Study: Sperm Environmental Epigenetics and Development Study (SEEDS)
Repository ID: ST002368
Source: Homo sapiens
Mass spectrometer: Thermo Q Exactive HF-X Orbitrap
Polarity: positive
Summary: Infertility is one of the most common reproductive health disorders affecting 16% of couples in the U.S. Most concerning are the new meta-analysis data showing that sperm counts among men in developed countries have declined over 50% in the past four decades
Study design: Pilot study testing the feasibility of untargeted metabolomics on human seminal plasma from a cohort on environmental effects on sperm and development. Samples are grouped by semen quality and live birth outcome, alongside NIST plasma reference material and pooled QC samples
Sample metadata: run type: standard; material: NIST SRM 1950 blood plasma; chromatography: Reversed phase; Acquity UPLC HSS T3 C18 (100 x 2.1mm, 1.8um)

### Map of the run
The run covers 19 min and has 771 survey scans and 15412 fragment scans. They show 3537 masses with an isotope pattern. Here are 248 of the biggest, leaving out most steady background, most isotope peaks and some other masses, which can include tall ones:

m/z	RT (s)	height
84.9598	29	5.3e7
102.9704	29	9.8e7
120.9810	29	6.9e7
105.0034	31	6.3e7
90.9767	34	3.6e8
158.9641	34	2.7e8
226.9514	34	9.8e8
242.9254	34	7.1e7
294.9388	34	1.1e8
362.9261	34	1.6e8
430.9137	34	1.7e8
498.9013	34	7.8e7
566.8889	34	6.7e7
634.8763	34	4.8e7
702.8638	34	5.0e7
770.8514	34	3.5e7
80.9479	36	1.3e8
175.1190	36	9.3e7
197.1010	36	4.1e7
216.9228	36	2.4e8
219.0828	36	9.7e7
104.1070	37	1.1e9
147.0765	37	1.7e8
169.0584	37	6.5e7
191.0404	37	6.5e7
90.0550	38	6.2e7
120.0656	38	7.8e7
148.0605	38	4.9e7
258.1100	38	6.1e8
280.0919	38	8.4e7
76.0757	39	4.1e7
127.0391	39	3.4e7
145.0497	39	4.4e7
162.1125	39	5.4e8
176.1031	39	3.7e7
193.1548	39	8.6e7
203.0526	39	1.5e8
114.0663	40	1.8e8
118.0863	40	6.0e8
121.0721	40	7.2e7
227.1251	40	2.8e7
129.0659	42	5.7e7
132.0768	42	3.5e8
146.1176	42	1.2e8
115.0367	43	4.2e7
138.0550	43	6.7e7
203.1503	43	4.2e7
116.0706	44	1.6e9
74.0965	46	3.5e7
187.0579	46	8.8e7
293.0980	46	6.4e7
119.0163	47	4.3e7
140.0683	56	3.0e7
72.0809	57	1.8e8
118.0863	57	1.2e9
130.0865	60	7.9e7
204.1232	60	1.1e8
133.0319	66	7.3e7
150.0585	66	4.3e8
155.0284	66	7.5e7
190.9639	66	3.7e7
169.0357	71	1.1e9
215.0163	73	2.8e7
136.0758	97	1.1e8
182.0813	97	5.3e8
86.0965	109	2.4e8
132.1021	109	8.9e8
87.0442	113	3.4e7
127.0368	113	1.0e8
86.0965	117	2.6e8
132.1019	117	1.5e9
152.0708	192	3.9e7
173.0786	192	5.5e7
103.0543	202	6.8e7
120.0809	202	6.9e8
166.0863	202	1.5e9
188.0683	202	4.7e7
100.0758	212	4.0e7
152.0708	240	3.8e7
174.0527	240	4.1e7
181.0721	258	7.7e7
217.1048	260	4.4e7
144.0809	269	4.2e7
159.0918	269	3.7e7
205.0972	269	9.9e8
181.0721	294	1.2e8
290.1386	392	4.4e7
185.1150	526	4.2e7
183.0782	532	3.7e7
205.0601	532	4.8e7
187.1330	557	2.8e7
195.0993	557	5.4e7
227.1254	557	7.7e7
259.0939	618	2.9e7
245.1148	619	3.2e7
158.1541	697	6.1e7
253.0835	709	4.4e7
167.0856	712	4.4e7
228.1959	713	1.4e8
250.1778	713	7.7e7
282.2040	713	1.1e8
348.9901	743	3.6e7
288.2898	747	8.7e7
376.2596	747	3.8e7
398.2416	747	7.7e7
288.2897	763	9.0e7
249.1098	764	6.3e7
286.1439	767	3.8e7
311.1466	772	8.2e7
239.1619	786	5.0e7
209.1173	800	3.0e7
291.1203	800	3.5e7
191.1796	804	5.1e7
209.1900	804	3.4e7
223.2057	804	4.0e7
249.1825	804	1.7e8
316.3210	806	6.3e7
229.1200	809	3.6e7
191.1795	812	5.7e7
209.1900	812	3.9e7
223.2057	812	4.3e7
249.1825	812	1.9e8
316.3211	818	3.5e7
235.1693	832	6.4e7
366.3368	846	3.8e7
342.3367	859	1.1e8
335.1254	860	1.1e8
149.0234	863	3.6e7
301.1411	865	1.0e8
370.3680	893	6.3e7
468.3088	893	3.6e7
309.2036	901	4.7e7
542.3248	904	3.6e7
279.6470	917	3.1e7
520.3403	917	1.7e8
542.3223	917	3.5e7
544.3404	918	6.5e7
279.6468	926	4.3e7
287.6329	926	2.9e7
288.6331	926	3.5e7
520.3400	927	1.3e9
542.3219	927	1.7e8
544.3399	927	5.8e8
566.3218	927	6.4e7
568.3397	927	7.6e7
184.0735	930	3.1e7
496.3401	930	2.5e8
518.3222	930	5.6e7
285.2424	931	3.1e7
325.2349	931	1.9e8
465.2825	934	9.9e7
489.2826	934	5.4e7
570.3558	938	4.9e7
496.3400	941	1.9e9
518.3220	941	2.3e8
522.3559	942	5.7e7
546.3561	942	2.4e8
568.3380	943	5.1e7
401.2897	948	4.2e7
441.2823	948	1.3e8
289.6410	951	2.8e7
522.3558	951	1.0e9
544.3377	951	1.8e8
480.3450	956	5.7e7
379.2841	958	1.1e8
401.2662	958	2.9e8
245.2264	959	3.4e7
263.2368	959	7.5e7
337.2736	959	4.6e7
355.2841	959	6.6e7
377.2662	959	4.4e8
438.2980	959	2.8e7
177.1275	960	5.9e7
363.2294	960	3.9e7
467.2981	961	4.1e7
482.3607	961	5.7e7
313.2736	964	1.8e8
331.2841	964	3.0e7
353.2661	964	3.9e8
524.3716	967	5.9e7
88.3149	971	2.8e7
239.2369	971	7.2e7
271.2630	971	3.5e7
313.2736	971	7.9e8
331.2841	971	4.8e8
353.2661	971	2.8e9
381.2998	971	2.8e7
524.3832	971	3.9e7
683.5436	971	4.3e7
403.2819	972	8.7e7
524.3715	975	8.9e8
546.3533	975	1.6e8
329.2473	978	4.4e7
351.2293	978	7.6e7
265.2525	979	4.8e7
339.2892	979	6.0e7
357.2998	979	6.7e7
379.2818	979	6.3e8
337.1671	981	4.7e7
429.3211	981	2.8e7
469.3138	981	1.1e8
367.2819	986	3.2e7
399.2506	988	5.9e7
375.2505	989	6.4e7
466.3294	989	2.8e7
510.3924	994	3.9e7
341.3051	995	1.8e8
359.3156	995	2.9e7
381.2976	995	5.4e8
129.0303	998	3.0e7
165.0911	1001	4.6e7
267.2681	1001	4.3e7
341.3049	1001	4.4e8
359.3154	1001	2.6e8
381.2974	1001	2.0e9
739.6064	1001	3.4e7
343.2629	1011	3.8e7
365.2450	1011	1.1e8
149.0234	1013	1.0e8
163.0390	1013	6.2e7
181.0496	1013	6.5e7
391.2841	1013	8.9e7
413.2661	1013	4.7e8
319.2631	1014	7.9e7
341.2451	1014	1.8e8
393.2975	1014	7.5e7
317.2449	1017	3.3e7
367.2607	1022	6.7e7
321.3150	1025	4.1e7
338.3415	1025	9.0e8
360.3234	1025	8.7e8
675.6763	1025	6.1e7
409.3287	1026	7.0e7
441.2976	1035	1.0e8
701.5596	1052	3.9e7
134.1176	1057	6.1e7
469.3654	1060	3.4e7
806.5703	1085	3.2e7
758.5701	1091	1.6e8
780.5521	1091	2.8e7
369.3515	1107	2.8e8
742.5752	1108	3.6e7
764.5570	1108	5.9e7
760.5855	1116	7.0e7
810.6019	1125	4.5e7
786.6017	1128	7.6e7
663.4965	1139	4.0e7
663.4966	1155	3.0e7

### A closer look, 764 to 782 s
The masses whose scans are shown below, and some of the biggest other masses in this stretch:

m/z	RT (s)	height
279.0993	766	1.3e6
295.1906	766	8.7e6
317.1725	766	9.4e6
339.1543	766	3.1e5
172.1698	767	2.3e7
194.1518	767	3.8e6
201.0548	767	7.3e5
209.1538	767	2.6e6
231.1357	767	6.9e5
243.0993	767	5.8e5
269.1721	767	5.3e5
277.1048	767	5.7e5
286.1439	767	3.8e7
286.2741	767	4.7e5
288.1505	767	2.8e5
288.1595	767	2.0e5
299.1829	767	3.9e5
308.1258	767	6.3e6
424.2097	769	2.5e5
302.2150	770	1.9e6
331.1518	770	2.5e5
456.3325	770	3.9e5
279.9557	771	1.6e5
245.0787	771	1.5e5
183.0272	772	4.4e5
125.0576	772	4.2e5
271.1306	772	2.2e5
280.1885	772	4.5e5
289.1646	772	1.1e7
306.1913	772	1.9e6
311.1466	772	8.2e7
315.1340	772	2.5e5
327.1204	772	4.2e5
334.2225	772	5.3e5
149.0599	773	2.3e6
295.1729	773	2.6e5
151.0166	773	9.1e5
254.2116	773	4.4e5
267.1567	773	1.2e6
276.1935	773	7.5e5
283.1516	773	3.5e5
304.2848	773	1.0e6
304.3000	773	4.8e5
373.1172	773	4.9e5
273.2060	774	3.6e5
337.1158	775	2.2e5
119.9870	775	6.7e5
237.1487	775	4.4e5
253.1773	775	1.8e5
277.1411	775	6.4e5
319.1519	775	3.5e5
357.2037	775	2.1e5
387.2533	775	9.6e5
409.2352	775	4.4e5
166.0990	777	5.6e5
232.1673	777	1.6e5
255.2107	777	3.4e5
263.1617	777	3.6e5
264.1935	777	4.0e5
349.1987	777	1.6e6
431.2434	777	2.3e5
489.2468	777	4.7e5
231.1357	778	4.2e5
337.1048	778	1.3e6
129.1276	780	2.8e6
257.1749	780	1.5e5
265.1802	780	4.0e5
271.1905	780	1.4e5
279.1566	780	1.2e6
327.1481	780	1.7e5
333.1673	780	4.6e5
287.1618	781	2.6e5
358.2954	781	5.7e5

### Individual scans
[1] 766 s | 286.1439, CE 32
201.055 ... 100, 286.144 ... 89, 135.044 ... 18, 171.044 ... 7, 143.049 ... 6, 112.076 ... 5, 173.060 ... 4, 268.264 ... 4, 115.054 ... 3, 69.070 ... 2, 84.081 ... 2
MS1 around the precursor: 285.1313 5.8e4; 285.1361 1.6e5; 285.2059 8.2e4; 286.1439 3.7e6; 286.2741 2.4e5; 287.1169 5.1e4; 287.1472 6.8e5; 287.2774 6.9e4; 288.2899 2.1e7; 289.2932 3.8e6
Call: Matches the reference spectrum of Piperine. Formula C17H19NO3, ion [M+H]+, structure O=C(C=CC=Cc1ccc2c(c1)OCO2)N1CCCCC1.
Fragment ions: 69.070: C5H9+; 84.081: C5H10N+ tetrahydropyridinium (piperidine type); 112.076: C6H10NO+ from *C(=O)N1CCCCC1; 115.054: C9H7+; 135.044: C8H7O2+; 143.049: C10H7O+; 171.044: C11H7O2+; 173.060: C11H9O2+ from *C=CC=Cc1ccc2c(c1)OCO2; 201.055: C12H9O3+ from *C(=O)C=CC=Cc1ccc2c(c1)OCO2; 286.144: C17H20NO3+ precursor

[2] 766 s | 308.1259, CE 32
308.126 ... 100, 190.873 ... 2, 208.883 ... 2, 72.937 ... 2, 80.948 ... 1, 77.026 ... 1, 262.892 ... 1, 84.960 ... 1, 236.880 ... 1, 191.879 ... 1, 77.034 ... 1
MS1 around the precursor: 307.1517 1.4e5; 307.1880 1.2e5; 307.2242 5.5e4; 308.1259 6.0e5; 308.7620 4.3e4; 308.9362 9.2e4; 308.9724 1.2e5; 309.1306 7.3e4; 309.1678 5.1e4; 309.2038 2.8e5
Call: Comes out with scan 1, and together they fit one molecule, C17H19NO3, as [M+H]+ there and [M+Na]+ here. That would make the ion C17H19NNaO3+.

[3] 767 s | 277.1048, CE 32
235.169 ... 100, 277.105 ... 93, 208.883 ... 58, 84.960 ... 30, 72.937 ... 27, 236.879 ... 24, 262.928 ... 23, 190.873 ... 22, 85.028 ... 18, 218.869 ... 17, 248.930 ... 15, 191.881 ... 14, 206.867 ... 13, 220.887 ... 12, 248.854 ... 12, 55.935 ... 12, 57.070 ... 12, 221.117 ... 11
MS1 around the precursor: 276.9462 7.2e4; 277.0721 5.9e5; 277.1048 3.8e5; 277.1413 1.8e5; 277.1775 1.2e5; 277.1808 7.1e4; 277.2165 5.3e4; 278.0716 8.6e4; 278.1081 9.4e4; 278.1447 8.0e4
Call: By mass alone: 85.028 C4H5O2+, 57.070 C4H9+. The spectrum may be mixed.

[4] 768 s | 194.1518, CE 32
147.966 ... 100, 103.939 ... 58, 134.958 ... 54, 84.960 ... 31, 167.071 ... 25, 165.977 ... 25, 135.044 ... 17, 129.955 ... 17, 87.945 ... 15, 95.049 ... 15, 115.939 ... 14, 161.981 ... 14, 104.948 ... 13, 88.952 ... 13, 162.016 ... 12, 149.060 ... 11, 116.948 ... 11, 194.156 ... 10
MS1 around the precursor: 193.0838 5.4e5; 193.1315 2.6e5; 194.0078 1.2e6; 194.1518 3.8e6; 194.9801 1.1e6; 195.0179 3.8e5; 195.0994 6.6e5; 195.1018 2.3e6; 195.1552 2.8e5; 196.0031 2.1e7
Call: Ion formula C10H21NNaO+; adduct and structure open. This ion alone may not settle the call. Much of the strong signal is not assigned to this ion.

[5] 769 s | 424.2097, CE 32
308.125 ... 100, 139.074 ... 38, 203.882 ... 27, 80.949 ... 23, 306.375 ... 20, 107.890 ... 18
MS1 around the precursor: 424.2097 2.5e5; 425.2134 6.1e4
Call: No annotation.

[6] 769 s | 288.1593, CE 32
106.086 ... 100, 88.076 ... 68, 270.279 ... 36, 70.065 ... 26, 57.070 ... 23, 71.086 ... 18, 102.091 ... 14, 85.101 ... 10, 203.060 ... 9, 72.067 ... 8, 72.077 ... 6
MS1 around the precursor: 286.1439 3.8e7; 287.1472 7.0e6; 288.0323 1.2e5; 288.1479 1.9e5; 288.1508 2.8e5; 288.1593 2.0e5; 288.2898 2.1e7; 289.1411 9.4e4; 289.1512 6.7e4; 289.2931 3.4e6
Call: Ion formula C17H22NO3+; adduct and structure open. (p = 0.94).
Fragment ions: 57.070: C4H9+; 70.065: C4H8N+; 71.086: C5H11+; 85.101: C6H13+; 88.076: C4H10NO+; 102.091: C5H12NO+; 106.086: C4H12NO2+

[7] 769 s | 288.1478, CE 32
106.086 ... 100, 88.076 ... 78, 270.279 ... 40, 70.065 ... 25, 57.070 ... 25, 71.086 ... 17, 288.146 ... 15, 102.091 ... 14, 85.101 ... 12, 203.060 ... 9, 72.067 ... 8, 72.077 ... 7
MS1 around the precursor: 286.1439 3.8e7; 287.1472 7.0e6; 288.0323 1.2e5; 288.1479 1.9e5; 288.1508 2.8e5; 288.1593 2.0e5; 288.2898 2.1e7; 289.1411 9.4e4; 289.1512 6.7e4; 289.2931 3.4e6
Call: By mass alone: 106.086 C4H12NO2+, 102.091 C5H12NO+, 88.076 C4H10NO+, 85.101 C6H13+, 71.086 C5H11+, 70.065 C4H8N+, 57.070 C4H9+. The spectrum may be mixed.

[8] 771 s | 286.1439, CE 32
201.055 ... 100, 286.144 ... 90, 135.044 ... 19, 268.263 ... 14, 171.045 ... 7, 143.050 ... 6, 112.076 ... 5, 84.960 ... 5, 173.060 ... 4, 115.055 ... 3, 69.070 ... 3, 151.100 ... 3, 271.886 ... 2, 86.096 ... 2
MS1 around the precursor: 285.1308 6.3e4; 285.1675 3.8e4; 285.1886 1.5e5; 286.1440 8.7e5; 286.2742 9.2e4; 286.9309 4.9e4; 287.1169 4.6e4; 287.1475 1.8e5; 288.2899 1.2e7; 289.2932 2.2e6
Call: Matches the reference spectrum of Piperine. Formula C17H19NO3, ion [M+H]+, structure O=C(C=CC=Cc1ccc2c(c1)OCO2)N1CCCCC1.
Fragment ions: 69.070: C5H9+; 86.096: C5H12N+ from *N1CCCCC1; 112.076: C6H10NO+ from *C(=O)N1CCCCC1; 115.055: C9H7+; 135.044: C8H7O2+; 143.050: C10H7O+; 171.045: C11H7O2+; 173.060: C11H9O2+ from *C=CC=Cc1ccc2c(c1)OCO2; 201.055: C12H9O3+ from *C(=O)C=CC=Cc1ccc2c(c1)OCO2; 286.144: C17H20NO3+ precursor

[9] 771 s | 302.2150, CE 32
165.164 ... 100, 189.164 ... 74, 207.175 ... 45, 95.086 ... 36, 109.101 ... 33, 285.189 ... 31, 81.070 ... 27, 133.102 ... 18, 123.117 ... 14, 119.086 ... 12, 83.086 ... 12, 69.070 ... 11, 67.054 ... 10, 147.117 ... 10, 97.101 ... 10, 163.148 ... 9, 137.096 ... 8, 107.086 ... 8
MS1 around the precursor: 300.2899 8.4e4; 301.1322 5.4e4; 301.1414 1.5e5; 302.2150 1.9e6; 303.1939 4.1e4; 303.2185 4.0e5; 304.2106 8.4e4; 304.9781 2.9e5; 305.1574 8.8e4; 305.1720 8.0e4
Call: Best ion formula, uncertain: C16H32NO2S+. (p = 0.81).
Fragment ions: 67.054: C5H7+; 69.070: C5H9+; 81.070: C6H9+; 83.086: C6H11+; 95.086: C7H11+; 97.101: C7H13+; 107.086: C8H11+; 109.101: C8H13+; 119.086: C9H11+; 123.117: C9H15+; 133.102: C10H13+; 137.096: C9H13O+; 147.117: C11H15+; 163.148: C12H19+; 165.164: C12H21+; 189.164: C14H21+; 207.175: C14H23O+; 285.189: C16H29O2S+ (NH3 lost)

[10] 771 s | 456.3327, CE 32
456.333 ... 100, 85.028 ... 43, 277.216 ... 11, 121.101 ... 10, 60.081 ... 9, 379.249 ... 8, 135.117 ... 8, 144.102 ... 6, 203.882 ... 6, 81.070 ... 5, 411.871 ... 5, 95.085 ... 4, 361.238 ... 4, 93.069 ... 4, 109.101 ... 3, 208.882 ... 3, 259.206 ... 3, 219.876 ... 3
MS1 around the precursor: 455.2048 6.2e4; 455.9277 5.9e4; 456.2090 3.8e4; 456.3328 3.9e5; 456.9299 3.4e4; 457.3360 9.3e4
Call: Fragments are those of a acylcarnitine. Mass fits CAR 18:2;O2, C25H45NO6, as [M+H]+.
Fragment ions: 60.081: C3H10N+; 81.070: C6H9+; 85.028: C4H5O2+; 93.069: C7H9+; 95.085: C7H11+; 109.101: C8H13+; 121.101: C9H13+; 135.117: C10H15+; 144.102: C7H14NO2+; 277.216: C18H29O2+; 361.238: C22H33O4+; 379.249: C22H35O5+; 456.333: C25H46NO6+ precursor

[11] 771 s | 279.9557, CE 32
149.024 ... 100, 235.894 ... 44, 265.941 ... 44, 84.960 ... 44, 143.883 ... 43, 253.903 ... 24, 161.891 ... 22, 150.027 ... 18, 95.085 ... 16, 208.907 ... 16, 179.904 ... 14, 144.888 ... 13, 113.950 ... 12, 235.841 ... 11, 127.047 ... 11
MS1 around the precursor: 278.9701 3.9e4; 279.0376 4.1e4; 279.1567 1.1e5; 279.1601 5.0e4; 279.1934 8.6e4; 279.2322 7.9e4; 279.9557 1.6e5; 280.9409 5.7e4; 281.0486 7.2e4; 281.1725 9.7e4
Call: Likely inorganic or metal-containing ion. (p = 0.80)

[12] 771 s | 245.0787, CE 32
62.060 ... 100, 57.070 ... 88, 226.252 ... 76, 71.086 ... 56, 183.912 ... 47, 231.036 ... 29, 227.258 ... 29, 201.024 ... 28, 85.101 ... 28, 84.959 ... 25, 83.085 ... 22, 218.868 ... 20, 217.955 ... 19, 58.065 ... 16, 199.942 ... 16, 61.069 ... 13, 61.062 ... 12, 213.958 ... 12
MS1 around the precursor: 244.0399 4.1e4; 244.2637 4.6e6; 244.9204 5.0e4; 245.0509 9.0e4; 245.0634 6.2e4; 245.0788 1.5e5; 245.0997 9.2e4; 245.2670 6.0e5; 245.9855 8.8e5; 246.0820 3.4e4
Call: By mass alone: 85.101 C6H13+, 83.085 C6H11+, 71.086 C5H11+, 62.060 C2H8NO+, 58.065 C3H8N+, 57.070 C4H9+. The spectrum may be mixed.

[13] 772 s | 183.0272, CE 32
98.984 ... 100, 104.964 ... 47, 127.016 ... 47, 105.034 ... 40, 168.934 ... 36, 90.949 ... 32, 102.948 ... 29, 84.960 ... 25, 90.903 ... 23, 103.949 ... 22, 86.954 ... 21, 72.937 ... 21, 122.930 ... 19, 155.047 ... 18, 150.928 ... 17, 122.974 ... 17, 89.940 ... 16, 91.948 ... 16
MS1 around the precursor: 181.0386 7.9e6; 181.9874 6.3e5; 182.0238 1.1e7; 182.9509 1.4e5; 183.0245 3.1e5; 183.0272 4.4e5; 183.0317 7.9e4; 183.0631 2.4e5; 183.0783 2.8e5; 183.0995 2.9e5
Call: Likely inorganic or metal-containing ion. (p = 0.80) The spectrum may be mixed.

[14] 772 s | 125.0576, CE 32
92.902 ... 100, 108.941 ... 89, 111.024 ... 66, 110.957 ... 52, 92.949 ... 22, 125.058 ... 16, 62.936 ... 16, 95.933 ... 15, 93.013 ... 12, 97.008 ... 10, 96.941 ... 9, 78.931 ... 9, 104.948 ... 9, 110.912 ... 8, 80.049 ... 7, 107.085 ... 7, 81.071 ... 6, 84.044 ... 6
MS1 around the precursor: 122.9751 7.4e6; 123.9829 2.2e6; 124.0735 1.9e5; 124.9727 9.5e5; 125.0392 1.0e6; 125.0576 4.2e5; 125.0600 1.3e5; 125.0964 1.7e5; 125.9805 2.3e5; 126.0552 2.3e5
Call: By mass alone: 84.044 C4H6NO+, 80.049 C5H6N+. The spectrum may be mixed.

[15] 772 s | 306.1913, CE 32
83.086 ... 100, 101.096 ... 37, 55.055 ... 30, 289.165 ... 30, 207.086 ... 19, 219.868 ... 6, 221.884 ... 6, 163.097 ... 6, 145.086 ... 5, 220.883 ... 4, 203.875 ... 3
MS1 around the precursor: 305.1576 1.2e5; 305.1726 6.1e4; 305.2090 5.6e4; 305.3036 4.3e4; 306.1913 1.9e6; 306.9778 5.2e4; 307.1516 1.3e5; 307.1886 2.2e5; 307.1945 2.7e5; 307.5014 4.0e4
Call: Likely formula C14H24O6 ([M+NH4]+, ion C14H28NO6+). (p = 0.99).
Fragment ions: 55.055: C4H7+; 83.086: C6H11+; 101.096: C6H13O+; 145.086: C7H13O3+; 163.097: C7H15O4+; 207.086: C8H15O6+ (C6H13N lost); 289.165: C14H25O6+ (NH3 lost)
Structure candidates for C14H24O6 [M+NH4]+, most likely first: 1,3,10,12-tetraoxacyclooctadecane-2,11-dione, O=C1OCCCCCCOC(=O)OCCCCCCO1: 0.49; 6,14-dimethyl-1,3,9,11-tetraoxacyclohexadecane-2,10-dione, CC1CCOC(=O)OCCC(C)CCOC(=O)OCC1: 0.07; not listed: 0.44

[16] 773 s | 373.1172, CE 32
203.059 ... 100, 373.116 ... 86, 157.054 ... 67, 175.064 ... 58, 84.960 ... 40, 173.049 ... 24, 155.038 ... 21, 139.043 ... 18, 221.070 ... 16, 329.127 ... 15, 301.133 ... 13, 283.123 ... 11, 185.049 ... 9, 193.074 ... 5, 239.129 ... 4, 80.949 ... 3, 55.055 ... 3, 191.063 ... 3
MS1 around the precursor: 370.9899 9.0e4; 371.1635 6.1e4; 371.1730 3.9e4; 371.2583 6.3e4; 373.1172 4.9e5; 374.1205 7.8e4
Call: Probably not a sample metabolite as such: calcium adduct ion, CaC15H25O8+. (p = 0.77)

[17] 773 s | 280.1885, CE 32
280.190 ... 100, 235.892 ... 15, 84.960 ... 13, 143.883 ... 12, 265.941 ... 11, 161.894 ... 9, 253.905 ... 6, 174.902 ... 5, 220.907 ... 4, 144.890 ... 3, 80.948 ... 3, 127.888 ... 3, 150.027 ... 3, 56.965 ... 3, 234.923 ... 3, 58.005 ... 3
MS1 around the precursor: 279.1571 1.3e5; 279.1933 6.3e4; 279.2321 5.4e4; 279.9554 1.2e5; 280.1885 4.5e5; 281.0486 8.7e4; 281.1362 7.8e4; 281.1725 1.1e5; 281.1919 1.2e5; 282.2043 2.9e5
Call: Likely inorganic or metal-containing ion. (p = 0.80)

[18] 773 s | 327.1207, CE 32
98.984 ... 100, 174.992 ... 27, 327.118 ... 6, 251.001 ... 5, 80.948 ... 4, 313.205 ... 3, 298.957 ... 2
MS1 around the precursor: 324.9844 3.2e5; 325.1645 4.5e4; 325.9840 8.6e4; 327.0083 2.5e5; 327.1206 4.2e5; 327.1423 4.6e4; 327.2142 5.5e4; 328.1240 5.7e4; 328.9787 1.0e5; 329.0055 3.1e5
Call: Comes out with scan 15, and together they fit one molecule, C14H24O6, as [M+NH4]+ there and [M+K]+ here. The ion is then C14H24KO6+.
Fragment ions: 98.984: C2H4KO2+; 327.118: C14H24KO6+ precursor

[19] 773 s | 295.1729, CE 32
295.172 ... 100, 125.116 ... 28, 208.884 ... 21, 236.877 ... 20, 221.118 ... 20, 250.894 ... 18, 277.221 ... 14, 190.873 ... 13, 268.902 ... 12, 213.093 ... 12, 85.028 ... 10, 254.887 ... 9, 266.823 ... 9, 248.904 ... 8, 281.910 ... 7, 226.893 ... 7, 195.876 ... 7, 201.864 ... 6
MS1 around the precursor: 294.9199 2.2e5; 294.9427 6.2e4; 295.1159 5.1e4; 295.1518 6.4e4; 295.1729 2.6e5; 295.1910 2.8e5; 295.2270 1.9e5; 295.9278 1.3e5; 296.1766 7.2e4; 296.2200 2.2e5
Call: By mass alone: 85.028 C4H5O2+. The spectrum may be mixed.

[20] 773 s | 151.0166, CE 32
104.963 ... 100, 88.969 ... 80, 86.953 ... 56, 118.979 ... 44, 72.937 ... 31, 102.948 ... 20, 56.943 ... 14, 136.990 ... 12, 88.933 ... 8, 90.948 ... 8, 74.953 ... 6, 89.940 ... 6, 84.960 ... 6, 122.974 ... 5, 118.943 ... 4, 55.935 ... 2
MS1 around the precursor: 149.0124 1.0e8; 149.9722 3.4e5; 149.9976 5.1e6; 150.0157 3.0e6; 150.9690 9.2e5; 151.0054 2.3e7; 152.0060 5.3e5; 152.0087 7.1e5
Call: Likely inorganic or metal-containing ion. (p = 0.80) The spectrum may be mixed.

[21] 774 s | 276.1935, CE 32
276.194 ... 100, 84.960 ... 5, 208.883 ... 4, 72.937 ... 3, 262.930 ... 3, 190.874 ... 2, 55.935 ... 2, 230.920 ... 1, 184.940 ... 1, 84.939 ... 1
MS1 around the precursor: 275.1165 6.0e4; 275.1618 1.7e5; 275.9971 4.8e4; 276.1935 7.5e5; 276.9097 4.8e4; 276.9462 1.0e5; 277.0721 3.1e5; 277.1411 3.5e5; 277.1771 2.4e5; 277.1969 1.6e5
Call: Likely inorganic or metal-containing ion. (p = 0.80)

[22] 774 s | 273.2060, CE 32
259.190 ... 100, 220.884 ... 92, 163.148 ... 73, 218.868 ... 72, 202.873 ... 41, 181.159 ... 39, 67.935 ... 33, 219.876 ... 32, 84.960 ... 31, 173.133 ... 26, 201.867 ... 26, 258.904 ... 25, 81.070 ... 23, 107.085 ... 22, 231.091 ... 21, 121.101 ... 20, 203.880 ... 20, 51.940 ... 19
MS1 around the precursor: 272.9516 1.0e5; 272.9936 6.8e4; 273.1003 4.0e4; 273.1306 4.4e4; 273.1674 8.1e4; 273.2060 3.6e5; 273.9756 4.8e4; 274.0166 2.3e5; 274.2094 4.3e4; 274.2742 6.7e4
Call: Likely formula C15H28O4 ([M+H]+, ion C15H29O4+). Much of the strong signal is not assigned to this ion.

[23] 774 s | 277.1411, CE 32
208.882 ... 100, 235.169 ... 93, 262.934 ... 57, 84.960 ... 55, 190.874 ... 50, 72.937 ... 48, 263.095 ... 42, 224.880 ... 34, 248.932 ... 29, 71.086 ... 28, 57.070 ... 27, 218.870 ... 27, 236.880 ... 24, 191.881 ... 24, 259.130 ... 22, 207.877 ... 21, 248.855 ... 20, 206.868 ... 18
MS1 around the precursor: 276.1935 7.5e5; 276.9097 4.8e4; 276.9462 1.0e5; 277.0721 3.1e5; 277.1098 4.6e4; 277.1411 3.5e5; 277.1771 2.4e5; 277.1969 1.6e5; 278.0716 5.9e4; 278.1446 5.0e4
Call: Likely inorganic or metal-containing ion. (p = 0.80) The spectrum may be mixed.

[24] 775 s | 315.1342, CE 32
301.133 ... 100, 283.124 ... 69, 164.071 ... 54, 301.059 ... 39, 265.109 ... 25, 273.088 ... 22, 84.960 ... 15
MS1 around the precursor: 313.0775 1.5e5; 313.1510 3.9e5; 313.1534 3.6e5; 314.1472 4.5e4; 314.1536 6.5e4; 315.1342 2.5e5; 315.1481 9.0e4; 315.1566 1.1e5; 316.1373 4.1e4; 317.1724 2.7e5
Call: Ion formula C17H19N2O4+; adduct and structure open. A better scan would help confirm this.

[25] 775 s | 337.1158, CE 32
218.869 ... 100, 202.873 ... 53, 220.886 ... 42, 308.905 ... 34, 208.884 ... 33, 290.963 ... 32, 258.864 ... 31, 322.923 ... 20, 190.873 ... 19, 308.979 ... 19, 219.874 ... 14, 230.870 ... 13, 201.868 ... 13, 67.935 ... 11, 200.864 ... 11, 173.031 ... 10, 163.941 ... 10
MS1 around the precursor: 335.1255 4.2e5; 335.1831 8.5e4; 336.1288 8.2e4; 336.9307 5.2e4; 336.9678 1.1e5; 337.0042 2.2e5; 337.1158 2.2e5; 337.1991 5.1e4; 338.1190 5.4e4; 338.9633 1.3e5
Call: Ion formula C17H18N2NaO4+; adduct and structure open. This ion alone may not settle the call. Much of the strong signal is not assigned to this ion. The spectrum may be mixed.

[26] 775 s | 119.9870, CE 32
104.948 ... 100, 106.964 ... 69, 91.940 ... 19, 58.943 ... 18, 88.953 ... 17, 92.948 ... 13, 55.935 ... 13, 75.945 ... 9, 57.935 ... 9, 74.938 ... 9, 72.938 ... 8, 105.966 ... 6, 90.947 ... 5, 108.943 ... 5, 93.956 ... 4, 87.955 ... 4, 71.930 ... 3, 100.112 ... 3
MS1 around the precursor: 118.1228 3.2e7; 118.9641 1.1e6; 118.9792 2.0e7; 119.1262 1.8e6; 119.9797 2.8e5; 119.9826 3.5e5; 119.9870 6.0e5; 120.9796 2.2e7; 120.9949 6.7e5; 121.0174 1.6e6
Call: Likely inorganic or metal-containing ion. (p = 0.80) The spectrum may be mixed.

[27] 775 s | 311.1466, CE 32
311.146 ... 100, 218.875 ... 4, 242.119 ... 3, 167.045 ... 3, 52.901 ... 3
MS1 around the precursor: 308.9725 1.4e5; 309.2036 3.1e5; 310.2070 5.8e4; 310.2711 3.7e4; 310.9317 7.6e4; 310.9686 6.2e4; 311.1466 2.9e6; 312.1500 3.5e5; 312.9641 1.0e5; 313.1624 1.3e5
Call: Comes out with scan 15, and together they fit one molecule, C14H24O6, as [M+NH4]+ there and [M+Na]+ here. That would make the ion C14H24NaO6+.

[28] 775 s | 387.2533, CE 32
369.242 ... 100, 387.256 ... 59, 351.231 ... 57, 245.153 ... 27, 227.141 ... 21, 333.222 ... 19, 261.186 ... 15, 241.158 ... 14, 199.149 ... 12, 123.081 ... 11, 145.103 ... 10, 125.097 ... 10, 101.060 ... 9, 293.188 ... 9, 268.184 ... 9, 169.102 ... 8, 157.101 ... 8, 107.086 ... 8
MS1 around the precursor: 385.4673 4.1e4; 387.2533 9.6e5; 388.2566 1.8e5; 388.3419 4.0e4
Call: Ion formula C24H35O4+; adduct and structure open. (p = 1.00).
Fragment ions: 101.060: C5H9O2+; 107.086: C8H11+; 123.081: C8H11O+; 125.097: C8H13O+; 157.101: C12H13+; 169.102: C13H13+; 241.158: C17H21O+; 245.153: C16H21O2+; 333.222: C24H29O+ (3 H2O lost); 369.242: C24H33O3+ (H2O lost); 387.256: C24H35O4+ precursor
Structure candidates, most likely first: 12alpha-hydroxy-3-oxochola-4,6-dien-24-oate, CC(CCC(=O)O)C1CCC2C3C=CC4=CC(=O)CCC4(C)C3CC(O)C12C as [M+H]+: 0.21; 7alpha,12alpha-dihydroxy-3-oxochol-4-en-24-oate, CC(CCC(=O)O)C1CCC2C3C(O)CC4=CC(=O)CCC4(C)C3CC(O)C12C as [M+H-H2O]+: 0.03; not listed: 0.76

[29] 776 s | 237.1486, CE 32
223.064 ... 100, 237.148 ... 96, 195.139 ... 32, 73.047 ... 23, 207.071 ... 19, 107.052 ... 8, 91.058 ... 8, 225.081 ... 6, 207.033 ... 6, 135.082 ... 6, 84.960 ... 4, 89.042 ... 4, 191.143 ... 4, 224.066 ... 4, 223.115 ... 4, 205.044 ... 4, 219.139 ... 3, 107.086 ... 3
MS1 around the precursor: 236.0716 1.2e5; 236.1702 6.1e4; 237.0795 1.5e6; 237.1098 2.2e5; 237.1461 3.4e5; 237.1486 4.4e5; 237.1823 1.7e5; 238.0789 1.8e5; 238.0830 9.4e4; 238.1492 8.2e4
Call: Likely siloxane background ion. (p = 0.95) The spectrum may be mixed.

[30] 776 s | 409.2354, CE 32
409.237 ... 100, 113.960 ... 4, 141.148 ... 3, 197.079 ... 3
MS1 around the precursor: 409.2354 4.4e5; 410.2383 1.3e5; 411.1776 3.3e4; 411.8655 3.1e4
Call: Best ion formula, uncertain: C24H34NaO4+.

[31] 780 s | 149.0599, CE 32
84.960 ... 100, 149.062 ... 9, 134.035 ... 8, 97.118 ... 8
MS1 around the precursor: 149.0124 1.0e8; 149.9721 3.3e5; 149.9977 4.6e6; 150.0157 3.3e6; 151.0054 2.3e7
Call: Ion formula C9H9O2+; adduct and structure open. A better scan would help confirm this. Much of the strong signal is not assigned to this ion. The spectrum may be mixed.

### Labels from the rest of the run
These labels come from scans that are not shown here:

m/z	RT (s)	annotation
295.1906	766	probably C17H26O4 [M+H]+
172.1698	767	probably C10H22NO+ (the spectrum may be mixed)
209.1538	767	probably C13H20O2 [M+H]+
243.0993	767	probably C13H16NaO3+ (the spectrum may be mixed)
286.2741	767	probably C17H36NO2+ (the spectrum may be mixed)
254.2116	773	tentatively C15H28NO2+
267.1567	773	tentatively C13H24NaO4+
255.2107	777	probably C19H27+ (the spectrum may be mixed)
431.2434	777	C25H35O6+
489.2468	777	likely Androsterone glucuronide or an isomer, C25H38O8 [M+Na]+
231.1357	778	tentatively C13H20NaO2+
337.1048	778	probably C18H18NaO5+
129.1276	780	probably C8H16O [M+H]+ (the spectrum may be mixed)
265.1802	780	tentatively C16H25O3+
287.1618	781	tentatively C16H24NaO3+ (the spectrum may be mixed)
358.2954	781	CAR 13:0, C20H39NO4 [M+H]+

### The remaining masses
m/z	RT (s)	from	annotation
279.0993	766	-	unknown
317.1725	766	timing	probably [M+Na]+ of the molecule that gives 295.1906 (C17H26O4)
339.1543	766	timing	probably [M+2Na-H]+ of the molecule that gives 295.1906 (C17H26O4)
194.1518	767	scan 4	probably C10H21NNaO+ (the spectrum may be mixed)
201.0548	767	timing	probably an in-source fragment of the molecule that gives 286.1439 (putatively Piperine)
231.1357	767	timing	probably [M+Na]+ of the molecule that gives 209.1538 (C13H20O2)
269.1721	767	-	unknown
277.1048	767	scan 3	unknown
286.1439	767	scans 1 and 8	putatively Piperine, C17H19NO3 [M+H]+
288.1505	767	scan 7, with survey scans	probably an isotope peak of 286.1439
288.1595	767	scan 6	C17H22NO3+
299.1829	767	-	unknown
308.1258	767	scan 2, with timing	probably [M+Na]+ of the molecule that gives 286.1439 (putatively Piperine)
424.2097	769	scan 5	unknown
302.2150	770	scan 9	tentatively C16H32NO2S+
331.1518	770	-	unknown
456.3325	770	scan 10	CAR 18:2;O2, C25H45NO6 [M+H]+
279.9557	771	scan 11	probably an inorganic or metal-containing ion
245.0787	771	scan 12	unknown
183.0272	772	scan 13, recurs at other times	probably an inorganic or metal-containing ion (perhaps background, or a peak's tail)
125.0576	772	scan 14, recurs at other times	unknown (perhaps background, or a peak's tail)
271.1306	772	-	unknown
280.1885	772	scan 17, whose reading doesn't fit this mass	unknown
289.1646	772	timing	probably [M+H]+ of the molecule that gives 306.1913 (C14H24O6)
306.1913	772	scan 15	probably C14H24O6 [M+NH4]+
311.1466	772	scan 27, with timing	probably [M+Na]+ of the molecule that gives 306.1913 (C14H24O6)
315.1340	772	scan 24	probably C17H19N2O4+
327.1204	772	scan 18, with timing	probably [M+K]+ of the molecule that gives 306.1913 (C14H24O6)
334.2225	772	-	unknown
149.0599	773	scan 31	probably C9H9O2+ (the spectrum may be mixed)
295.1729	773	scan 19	unknown
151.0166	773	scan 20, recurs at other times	probably an inorganic or metal-containing ion (perhaps background, or a peak's tail)
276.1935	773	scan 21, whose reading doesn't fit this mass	unknown
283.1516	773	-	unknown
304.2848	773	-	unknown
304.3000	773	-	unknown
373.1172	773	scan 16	probably a calcium adduct ion
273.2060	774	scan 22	probably C15H28O4 [M+H]+ (the spectrum may be mixed)
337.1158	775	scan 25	probably C17H18N2NaO4+ (the spectrum may be mixed)
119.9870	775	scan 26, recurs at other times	probably an inorganic or metal-containing ion (perhaps background, or a peak's tail)
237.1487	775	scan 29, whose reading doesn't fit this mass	unknown
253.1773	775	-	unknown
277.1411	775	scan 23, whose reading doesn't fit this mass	unknown
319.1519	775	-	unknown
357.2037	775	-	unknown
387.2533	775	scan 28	C24H35O4+
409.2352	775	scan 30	tentatively C24H34NaO4+
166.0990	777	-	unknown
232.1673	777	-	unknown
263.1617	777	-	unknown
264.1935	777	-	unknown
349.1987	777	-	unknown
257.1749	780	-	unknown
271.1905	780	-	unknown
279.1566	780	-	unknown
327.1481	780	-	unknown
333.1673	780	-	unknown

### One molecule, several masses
- At 766 s, 3 masses probably come from one molecule, C17H26O4: 295.1906 [M+H]+, 317.1725 [M+Na]+ and 339.1543 [M+2Na-H]+.
- At 767 s, 3 masses probably come from one molecule, putatively Piperine (C17H19NO3): 286.1439 [M+H]+, 308.1258 [M+Na]+ and 201.0548 fragment.
- At 767 s, 2 masses probably come from one molecule, C13H20O2: 209.1538 [M+H]+ and 231.1357 [M+Na]+.
- At 772 s, 4 masses probably come from one molecule, C14H24O6: 306.1913 [M+NH4]+, 289.1646 [M+H]+, 311.1466 [M+Na]+ and 327.1204 [M+K]+.